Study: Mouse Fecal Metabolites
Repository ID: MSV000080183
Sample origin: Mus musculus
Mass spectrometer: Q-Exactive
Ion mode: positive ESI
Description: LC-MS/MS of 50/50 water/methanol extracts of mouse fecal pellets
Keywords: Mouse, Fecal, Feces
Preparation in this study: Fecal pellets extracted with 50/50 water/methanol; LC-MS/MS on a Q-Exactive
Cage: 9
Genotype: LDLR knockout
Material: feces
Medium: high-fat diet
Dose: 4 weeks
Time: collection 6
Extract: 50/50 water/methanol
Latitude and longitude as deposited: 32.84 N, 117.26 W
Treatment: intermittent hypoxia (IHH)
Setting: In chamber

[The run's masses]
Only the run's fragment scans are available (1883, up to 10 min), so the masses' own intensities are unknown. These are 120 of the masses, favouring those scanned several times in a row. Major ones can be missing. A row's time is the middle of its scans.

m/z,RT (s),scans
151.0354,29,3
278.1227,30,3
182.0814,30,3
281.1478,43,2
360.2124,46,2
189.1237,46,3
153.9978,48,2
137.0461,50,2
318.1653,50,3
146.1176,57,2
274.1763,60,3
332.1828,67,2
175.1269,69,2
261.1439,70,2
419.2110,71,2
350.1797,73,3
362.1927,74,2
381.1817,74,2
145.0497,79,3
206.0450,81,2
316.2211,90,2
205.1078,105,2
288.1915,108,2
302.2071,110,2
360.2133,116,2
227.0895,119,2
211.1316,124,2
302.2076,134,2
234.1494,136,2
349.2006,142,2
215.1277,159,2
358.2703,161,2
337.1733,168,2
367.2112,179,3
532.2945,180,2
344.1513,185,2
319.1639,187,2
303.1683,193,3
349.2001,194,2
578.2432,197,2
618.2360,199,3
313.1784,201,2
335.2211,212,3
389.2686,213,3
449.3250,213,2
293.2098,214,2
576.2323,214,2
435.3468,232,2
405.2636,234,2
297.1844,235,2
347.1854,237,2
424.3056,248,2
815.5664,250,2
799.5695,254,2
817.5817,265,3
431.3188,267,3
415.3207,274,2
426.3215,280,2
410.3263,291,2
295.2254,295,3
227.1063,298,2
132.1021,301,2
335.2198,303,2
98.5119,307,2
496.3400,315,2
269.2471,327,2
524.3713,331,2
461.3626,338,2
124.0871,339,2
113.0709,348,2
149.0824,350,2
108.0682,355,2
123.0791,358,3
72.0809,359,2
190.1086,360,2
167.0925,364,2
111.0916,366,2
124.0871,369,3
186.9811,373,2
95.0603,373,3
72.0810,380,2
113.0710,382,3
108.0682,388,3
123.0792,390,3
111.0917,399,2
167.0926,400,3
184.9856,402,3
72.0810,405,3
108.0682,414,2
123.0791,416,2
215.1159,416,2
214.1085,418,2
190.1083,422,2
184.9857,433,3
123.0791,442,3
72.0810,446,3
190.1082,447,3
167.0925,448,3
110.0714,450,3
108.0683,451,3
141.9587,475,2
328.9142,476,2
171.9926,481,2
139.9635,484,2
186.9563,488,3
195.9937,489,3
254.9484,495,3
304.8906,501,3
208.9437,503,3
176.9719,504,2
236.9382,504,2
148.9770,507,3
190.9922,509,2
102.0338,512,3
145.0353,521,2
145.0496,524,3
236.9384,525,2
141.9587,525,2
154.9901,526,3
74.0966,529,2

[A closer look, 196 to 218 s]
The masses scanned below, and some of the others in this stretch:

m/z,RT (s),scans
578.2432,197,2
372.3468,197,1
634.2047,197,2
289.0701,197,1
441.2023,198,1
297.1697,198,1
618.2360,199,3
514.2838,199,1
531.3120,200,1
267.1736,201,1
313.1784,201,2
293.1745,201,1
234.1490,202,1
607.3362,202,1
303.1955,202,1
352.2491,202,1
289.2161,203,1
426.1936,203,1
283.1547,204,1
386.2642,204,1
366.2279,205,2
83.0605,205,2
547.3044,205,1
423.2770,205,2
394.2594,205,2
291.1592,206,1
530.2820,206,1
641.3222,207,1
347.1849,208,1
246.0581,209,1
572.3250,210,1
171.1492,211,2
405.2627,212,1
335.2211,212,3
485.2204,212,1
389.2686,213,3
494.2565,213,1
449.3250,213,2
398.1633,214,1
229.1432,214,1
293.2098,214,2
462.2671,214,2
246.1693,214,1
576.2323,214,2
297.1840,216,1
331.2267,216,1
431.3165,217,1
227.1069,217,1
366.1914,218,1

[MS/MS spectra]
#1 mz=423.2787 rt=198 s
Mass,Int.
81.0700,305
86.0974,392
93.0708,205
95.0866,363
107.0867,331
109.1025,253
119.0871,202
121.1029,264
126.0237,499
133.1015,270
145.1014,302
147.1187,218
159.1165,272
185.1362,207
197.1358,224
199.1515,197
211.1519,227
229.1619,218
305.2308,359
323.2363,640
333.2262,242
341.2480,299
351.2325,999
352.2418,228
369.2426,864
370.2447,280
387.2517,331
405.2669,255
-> Formula candidates: C22H39N4O2S+, score 0.10. Precursor loses H2O to 405.2669. Small ions: 159.1165 C12H15+, 145.1014 C11H13+, 133.1015 C10H13+, 107.0867 C8H11+, 95.0866 C7H11+, 93.0708 C7H9+, 86.0974 C5H12N+, 81.0700 C6H9+.

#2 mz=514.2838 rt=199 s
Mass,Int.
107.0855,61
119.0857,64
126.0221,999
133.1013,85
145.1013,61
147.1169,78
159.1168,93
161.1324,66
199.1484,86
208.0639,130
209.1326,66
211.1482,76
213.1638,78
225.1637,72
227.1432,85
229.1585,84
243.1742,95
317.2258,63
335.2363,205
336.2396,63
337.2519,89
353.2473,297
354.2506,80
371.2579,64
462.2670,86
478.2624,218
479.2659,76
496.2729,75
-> Tentatively 7-oxo-taurodeoxycholate, CC(CCC(=O)NCCS(=O)(=O)O)C1CCC2C3C(=O)CC4CC(O)CCC4(C)C3CC(O)C12C (C26H43NO7S, [M+H]+). Estimated probability 0.50.
Annotated peaks: 107.0855 C8H11+ | 119.0857 C9H11+ | 126.0221 C2H8NO3S+ | 133.1013 C10H13+ | 145.1013 C11H13+ | 147.1169 C11H15+ | 159.1168 C12H15+ | 161.1324 C12H17+ | 199.1484 C15H19+ | 208.0639 C7H14NO4S+ | 209.1326 C16H17+ | 211.1482 C16H19+ | 213.1638 C16H21+ | 225.1637 C17H21+ | 227.1432 C16H19O+ | 229.1585 C16H21O+ | 243.1742 C17H23O+ | 317.2258 C24H29+ | 335.2363 C24H31O+ | 337.2519 C24H33O+ | 353.2473 C24H33O2+ | 371.2579 C24H35O3+ | 478.2624 C26H40NO5S+ loss of 2 H2O | 496.2729 C26H42NO6S+ loss of H2O
Structure candidates for C26H43NO7S [M+H]+, most likely first: 7-oxo-taurodeoxycholate, CC(CCC(=O)NCCS(=O)(=O)O)C1CCC2C3C(=O)CC4CC(O)CCC4(C)C3CC(O)C12C 50% | other 50%

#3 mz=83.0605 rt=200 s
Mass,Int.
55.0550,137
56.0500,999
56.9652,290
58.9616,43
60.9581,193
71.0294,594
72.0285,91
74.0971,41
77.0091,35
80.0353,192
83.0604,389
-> The ion is C4H7N2+. This scan alone may not settle the call.

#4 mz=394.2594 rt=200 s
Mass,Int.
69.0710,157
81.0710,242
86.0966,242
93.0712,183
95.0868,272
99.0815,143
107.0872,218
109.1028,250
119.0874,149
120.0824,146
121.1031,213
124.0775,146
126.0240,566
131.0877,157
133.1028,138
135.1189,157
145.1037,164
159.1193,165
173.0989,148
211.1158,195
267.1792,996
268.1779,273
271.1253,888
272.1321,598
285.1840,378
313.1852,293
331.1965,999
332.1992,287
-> The ion is C22H36NO5+. This scan alone may not settle the call. Much of the strong signal is not assigned to this ion.

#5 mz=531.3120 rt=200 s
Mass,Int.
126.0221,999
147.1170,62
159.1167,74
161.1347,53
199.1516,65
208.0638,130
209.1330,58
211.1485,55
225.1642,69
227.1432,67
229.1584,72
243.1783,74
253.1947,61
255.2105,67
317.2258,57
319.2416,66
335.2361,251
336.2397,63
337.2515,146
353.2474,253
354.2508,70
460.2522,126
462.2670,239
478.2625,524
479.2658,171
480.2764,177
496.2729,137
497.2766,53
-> Elutes with scan 2, and the two masses fit one molecule, C26H43NO7S, as [M+H]+ there and [M+NH4]+ here. The ion is then C26H47N2O7S+.
Annotated peaks: 126.0221 C2H8NO3S+ | 147.1170 C11H15+ | 159.1167 C12H15+ | 199.1516 C12H23S+ | 208.0638 C7H14NO4S+ | 211.1485 C16H19+ | 225.1642 C17H21+ | 227.1432 C16H19O+ | 229.1584 C16H21O+ | 243.1783 C14H27OS+ | 253.1947 C19H25+ | 255.2105 C19H27+ | 460.2522 C26H38NO4S+ | 478.2625 C26H40NO5S+ loss of 2 H2O + NH3 | 496.2729 C26H42NO6S+ loss of H2O + NH3
Structure candidates for C26H43NO7S [M+NH4]+, most likely first: CC(CCC(=O)NCCS(=O)(=O)O)C1CCC2C3C(=O)C(O)C4CC(O)CCC4(C)C3CCC12C (in silico) 14% | other 86%

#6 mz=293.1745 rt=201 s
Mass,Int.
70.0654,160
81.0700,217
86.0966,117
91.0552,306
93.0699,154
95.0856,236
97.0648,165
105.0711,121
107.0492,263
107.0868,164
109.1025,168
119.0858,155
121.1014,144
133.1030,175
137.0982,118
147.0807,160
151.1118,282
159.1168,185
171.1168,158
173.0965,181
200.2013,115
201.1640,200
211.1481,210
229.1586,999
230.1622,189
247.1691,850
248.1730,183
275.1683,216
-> Precursor loses CH2O2 to 247.1691, CH2O2 + H2O to 229.1586. Small ions: 171.1168 C13H15+, 159.1168 C12H15+, 121.1014 C9H13+, 119.0858 C9H11+, 105.0711 C8H9+, 95.0856 C7H11+, 93.0699 C7H9+, 91.0552 C7H7+, 86.0966 C5H12N+, 81.0700 C6H9+, 70.0654 C4H8N+.

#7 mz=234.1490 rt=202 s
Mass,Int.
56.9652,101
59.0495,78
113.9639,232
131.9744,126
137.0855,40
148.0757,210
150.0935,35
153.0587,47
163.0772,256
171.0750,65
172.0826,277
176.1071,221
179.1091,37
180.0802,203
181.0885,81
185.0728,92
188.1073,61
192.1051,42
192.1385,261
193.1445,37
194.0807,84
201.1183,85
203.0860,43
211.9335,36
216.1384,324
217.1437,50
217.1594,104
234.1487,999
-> The ion is C14H20NO2+.

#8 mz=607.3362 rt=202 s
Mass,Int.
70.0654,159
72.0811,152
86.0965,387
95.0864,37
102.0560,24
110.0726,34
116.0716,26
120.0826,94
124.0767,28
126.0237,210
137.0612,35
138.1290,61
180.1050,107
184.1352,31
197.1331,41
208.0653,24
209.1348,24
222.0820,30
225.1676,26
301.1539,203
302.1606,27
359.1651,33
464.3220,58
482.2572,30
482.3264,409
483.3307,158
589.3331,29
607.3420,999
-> Small ions: 138.1290 C9H16N+, 124.0767 C7H10NO+, 116.0716 C5H10NO2+, 102.0560 C4H8NO2+, 95.0864 C7H11+, 86.0965 C5H12N+, 72.0811 C4H10N+, 70.0654 C4H8N+.

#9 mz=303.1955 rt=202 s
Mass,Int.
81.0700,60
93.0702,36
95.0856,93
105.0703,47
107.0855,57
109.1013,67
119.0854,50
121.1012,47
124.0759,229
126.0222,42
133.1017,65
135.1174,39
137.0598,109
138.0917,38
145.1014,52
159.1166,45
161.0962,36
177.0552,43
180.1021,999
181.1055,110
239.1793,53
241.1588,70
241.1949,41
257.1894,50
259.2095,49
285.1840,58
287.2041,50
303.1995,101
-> Tentative composition C19H27O3+. Much of the strong signal is not assigned to this ion.

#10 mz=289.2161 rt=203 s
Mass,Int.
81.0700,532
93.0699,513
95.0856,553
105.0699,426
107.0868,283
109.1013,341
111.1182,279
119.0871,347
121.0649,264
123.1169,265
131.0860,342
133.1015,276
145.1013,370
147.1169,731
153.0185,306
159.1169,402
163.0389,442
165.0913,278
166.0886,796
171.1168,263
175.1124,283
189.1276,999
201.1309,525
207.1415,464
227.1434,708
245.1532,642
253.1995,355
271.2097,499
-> The ion is C19H29O2+. This scan alone may not settle the call. Estimated probability 0.95.
Annotated peaks: 81.0700 C6H9+ | 93.0699 C7H9+ | 95.0856 C7H11+ | 105.0699 C8H9+ | 109.1013 C8H13+ | 121.0649 C8H9O+ | 123.1169 C9H15+ | 131.0860 C10H11+ | 133.1015 C10H13+ | 145.1013 C11H13+ | 147.1169 C11H15+ | 159.1169 C12H15+ | 165.0913 C10H13O2+ | 171.1168 C13H15+ | 175.1124 C12H15O+ | 189.1276 C13H17O+ | 227.1434 C16H19O+ | 245.1532 C16H21O2+ loss of C3H8

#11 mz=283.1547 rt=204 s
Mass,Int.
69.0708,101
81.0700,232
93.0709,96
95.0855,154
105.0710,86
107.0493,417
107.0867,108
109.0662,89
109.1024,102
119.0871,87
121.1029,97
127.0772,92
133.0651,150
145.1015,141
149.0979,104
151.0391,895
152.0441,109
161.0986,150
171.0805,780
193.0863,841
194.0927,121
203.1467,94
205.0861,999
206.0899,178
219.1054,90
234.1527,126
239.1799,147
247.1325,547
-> C15H23O5+; most likely C15H22O5 as [M+H]+. No structure assigned. Estimated probability 0.80.
Annotated peaks: 69.0708 C5H9+ | 81.0700 C6H9+ | 93.0709 C7H9+ | 95.0855 C7H11+ | 105.0710 C8H9+ | 107.0493 C7H7O+ | 107.0867 C8H11+ | 109.1024 C8H13+ | 133.0651 C9H9O+ | 145.1015 C11H13+ | 151.0391 C8H7O3+ | 171.0805 C12H11O+ | 193.0863 C11H13O3+ loss of C4H10O2 | 194.0927 C11H14O3+• | 205.0861 C12H13O3+ | 247.1325 C15H19O3+ loss of 2 H2O

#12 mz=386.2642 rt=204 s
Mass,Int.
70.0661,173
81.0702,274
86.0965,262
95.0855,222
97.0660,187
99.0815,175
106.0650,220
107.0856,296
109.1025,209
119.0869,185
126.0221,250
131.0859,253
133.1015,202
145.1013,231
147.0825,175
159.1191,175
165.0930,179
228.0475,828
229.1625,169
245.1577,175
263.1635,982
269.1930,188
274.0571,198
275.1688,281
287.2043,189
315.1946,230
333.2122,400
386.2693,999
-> Small ions: 145.1013 C11H13+, 133.1015 C10H13+, 131.0859 C10H11+, 107.0856 C8H11+, 106.0650 C7H8N+, 99.0815 C6H11O+, 97.0660 C6H9O+, 95.0855 C7H11+, 86.0965 C5H12N+, 81.0702 C6H9+, 70.0661 C4H8N+.

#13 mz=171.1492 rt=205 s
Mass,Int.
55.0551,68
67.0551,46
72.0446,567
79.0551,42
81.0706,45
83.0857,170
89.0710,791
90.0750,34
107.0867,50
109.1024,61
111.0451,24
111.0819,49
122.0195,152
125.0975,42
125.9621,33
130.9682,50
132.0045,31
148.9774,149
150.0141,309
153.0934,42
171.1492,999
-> Tentatively 3-Cyclohexyl-1,1-dimethylurea, CN(C)C(=O)NC1CCCCC1 (C9H18N2O, [M+H]+). Estimated probability 0.62.
Annotated peaks: 55.0551 C4H7+ | 67.0551 C5H7+ | 72.0446 C3H6NO+ loss of C6H13N | 79.0551 C6H7+ | 81.0706 C6H9+ loss of C3H10N2O | 83.0857 C6H11+ loss of C3H8N2O | 89.0710 C3H9N2O+ loss of C6H10 | 107.0867 C8H11+ | 109.1024 C8H13+ loss of CH6N2O | 171.1492 C9H19N2O+ (precursor)
Structure candidates for C9H18N2O [M+H]+, most likely first: 3-Cyclohexyl-1,1-dimethylurea, CN(C)C(=O)NC1CCCCC1 62% | other 38%

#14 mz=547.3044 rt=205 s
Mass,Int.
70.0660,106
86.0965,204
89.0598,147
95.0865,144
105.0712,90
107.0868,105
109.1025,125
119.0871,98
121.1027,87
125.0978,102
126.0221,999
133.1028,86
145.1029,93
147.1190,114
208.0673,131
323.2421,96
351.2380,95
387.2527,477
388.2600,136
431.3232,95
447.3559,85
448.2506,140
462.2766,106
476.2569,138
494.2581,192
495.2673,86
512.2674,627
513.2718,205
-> Tentative composition C26H47N2O8S+. Another ion of the same compound would help confirm this. Estimated probability 0.77.
Annotated peaks: 70.0660 C4H8N+ | 86.0965 C5H12N+ | 89.0598 C4H9O2+ | 95.0865 C7H11+ | 126.0221 C2H8NO3S+ | 147.1190 C8H19S+ | 208.0673 C10H12N2OS+• | 387.2527 C24H35O4+ | 388.2600 C24H36O4+• | 448.2506 C25H38NO4S+ | 476.2569 C22H40N2O7S+• | 494.2581 C26H40NO6S+ loss of 2 H2O + NH3 | 512.2674 C26H42NO7S+ loss of H2O + NH3

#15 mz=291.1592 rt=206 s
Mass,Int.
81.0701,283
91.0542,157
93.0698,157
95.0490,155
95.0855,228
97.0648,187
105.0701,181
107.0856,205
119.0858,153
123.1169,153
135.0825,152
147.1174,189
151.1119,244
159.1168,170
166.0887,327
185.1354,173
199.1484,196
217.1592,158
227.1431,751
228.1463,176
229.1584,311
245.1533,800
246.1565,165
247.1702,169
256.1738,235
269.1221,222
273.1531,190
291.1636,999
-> Precursor loses CO2 to 247.1702, CH2O2 to 245.1533, CH2O2 + H2O to 227.1431, C5H8O4 to 159.1168. Small ions: 159.1168 C12H15+, 147.1174 C11H15+, 123.1169 C9H15+, 119.0858 C9H11+, 107.0856 C8H11+, 105.0701 C8H9+, 95.0855 C7H11+, 93.0698 C7H9+, 91.0542 C7H7+, 81.0701 C6H9+.

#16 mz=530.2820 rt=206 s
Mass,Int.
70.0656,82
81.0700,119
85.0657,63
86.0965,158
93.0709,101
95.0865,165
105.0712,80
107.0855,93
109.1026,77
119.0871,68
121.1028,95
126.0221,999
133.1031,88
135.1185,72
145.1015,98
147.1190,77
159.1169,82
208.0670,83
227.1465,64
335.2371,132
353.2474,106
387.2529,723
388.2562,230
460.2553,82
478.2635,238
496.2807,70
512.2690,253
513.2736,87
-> Tentative composition C26H44NO8S+. Estimated probability 0.88.
Annotated peaks: 70.0656 C4H8N+ | 81.0700 C6H9+ | 85.0657 C5H9O+ | 86.0965 C5H12N+ | 93.0709 C7H9+ | 95.0865 C7H11+ | 107.0855 C8H11+ | 126.0221 C2H8NO3S+ | 145.1015 C11H13+ | 159.1169 C12H15+ | 227.1465 C13H23OS+ | 335.2371 C24H31O+ | 353.2474 C24H33O2+ | 387.2529 C24H35O4+ | 512.2690 C26H42NO7S+ loss of H2O

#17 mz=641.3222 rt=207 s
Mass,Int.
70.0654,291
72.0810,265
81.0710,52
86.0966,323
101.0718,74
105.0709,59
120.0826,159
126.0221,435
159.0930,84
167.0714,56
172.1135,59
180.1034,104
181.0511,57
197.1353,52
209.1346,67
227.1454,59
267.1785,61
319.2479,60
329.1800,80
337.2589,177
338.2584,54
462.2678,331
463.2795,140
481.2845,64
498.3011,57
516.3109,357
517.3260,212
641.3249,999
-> Small ions: 105.0709 C8H9+, 101.0718 C4H9N2O+, 86.0966 C5H12N+, 81.0710 C6H9+, 72.0810 C4H10N+, 70.0654 C4H8N+.

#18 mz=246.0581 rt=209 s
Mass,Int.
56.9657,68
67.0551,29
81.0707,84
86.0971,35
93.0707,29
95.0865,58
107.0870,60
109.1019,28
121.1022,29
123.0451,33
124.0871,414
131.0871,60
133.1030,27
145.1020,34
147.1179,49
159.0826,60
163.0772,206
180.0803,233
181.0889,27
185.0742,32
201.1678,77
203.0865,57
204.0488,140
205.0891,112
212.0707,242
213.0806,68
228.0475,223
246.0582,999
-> Tentative composition C13H12NO2S+.

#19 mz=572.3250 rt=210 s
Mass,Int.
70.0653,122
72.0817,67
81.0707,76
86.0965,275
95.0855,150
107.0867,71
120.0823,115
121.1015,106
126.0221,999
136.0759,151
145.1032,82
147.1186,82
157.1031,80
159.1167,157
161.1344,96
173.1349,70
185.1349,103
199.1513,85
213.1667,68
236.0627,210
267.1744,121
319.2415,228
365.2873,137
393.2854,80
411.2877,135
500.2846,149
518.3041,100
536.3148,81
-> C29H50NO8S+; most likely C29H49NO8S as [M+H]+. No structure assigned. Estimated probability 0.73.
Annotated peaks: 70.0653 C4H8N+ | 72.0817 C4H10N+ | 81.0707 C6H9+ | 86.0965 C5H12N+ | 95.0855 C7H11+ | 107.0867 C8H11+ | 121.1015 C9H13+ | 126.0221 C2H8NO3S+ | 136.0759 C8H10NO+ | 159.1167 C12H15+ | 173.1349 C10H21S+ | 185.1349 C11H21S+ | 199.1513 C12H23S+ | 213.1667 C13H25S+ | 267.1744 C19H23O+ | 411.2877 C27H39O3+ | 500.2846 C29H42NO4S+

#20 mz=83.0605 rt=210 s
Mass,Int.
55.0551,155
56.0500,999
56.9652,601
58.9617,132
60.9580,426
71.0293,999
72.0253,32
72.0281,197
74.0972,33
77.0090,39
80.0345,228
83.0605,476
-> The ion is C4H7N2+. This scan alone may not settle the call. Much of the strong signal is not assigned to this ion.

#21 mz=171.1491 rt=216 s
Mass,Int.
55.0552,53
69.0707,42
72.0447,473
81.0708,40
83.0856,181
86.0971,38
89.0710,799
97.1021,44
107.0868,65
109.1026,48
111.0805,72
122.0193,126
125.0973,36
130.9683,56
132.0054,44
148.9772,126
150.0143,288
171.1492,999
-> Tentatively 3-Cyclohexyl-1,1-dimethylurea, CN(C)C(=O)NC1CCCCC1 (C9H18N2O, [M+H]+). Estimated probability 0.62.
Annotated peaks: 55.0552 C4H7+ | 69.0707 C5H9+ | 72.0447 C3H6NO+ loss of C6H13N | 81.0708 C6H9+ loss of C3H10N2O | 83.0856 C6H11+ loss of C3H8N2O | 86.0971 C5H12N+ loss of C4H7NO | 89.0710 C3H9N2O+ loss of C6H10 | 97.1021 C7H13+ loss of C2H6N2O | 107.0868 C8H11+ | 111.0805 C7H11O+ loss of C2H8N2 | 125.0973 C8H13O+ loss of CH6N2 | 171.1492 C9H19N2O+ (precursor)
Structure candidates for C9H18N2O [M+H]+, most likely first: 3-Cyclohexyl-1,1-dimethylurea, CN(C)C(=O)NC1CCCCC1 62% | other 38%

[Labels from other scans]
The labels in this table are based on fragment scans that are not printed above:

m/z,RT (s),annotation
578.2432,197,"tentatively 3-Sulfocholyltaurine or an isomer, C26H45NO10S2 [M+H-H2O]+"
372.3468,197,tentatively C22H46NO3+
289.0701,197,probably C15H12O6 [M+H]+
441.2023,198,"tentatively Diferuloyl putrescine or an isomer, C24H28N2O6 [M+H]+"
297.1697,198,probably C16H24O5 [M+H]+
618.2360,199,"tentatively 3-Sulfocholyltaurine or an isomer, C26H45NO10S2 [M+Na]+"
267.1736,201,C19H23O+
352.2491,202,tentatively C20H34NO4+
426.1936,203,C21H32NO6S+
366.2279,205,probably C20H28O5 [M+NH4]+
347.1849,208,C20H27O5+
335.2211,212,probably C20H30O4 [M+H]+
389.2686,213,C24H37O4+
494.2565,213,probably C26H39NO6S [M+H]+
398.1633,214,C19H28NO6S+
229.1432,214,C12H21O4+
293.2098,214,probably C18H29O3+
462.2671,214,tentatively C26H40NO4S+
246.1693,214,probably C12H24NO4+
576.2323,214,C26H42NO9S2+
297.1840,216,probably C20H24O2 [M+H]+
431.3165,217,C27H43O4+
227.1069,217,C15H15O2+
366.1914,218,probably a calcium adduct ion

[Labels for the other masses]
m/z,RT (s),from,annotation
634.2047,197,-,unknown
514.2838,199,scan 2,"tentatively 7-oxo-taurodeoxycholate, C26H43NO7S [M+H]+"
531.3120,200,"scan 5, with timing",probably [M+NH4]+ of the molecule that gives 514.2838 (tentatively 7-oxo-taurodeoxycholate)
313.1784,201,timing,probably [M+H-2H2O]+ of the molecule that gives 366.2279 (C20H28O5)
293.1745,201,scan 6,unknown
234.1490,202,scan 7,probably C14H20NO2+
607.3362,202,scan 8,unknown
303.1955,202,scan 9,tentatively C19H27O3+ (the spectrum may be mixed)
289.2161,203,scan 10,probably C19H29O2+
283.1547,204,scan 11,probably C15H22O5 [M+H]+
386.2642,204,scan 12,unknown
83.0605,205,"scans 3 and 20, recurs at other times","probably C4H7N2+ (perhaps background, or a peak's tail)"
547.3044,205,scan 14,tentatively C26H47N2O8S+
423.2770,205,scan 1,unknown
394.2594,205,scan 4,probably C22H36NO5+ (the spectrum may be mixed)
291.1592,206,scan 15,unknown
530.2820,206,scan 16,tentatively C26H44NO8S+
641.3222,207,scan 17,unknown
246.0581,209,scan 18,tentatively C13H12NO2S+
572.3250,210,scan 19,probably C29H49NO8S [M+H]+
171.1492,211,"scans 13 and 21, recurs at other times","tentatively 3-Cyclohexyl-1,1-dimethylurea, C9H18N2O [M+H]+ (perhaps background, or a peak's tail)"
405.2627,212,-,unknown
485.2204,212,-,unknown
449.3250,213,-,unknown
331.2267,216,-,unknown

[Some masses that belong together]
- At 199 s, 2 masses probably come from one molecule, tentatively 7-oxo-taurodeoxycholate (C26H43NO7S): 514.2838 [M+H]+ and 531.3120 [M+NH4]+.
- At 205 s, 2 masses probably come from one molecule, C20H28O5: 366.2279 [M+NH4]+ and 313.1784 [M+H-2H2O]+.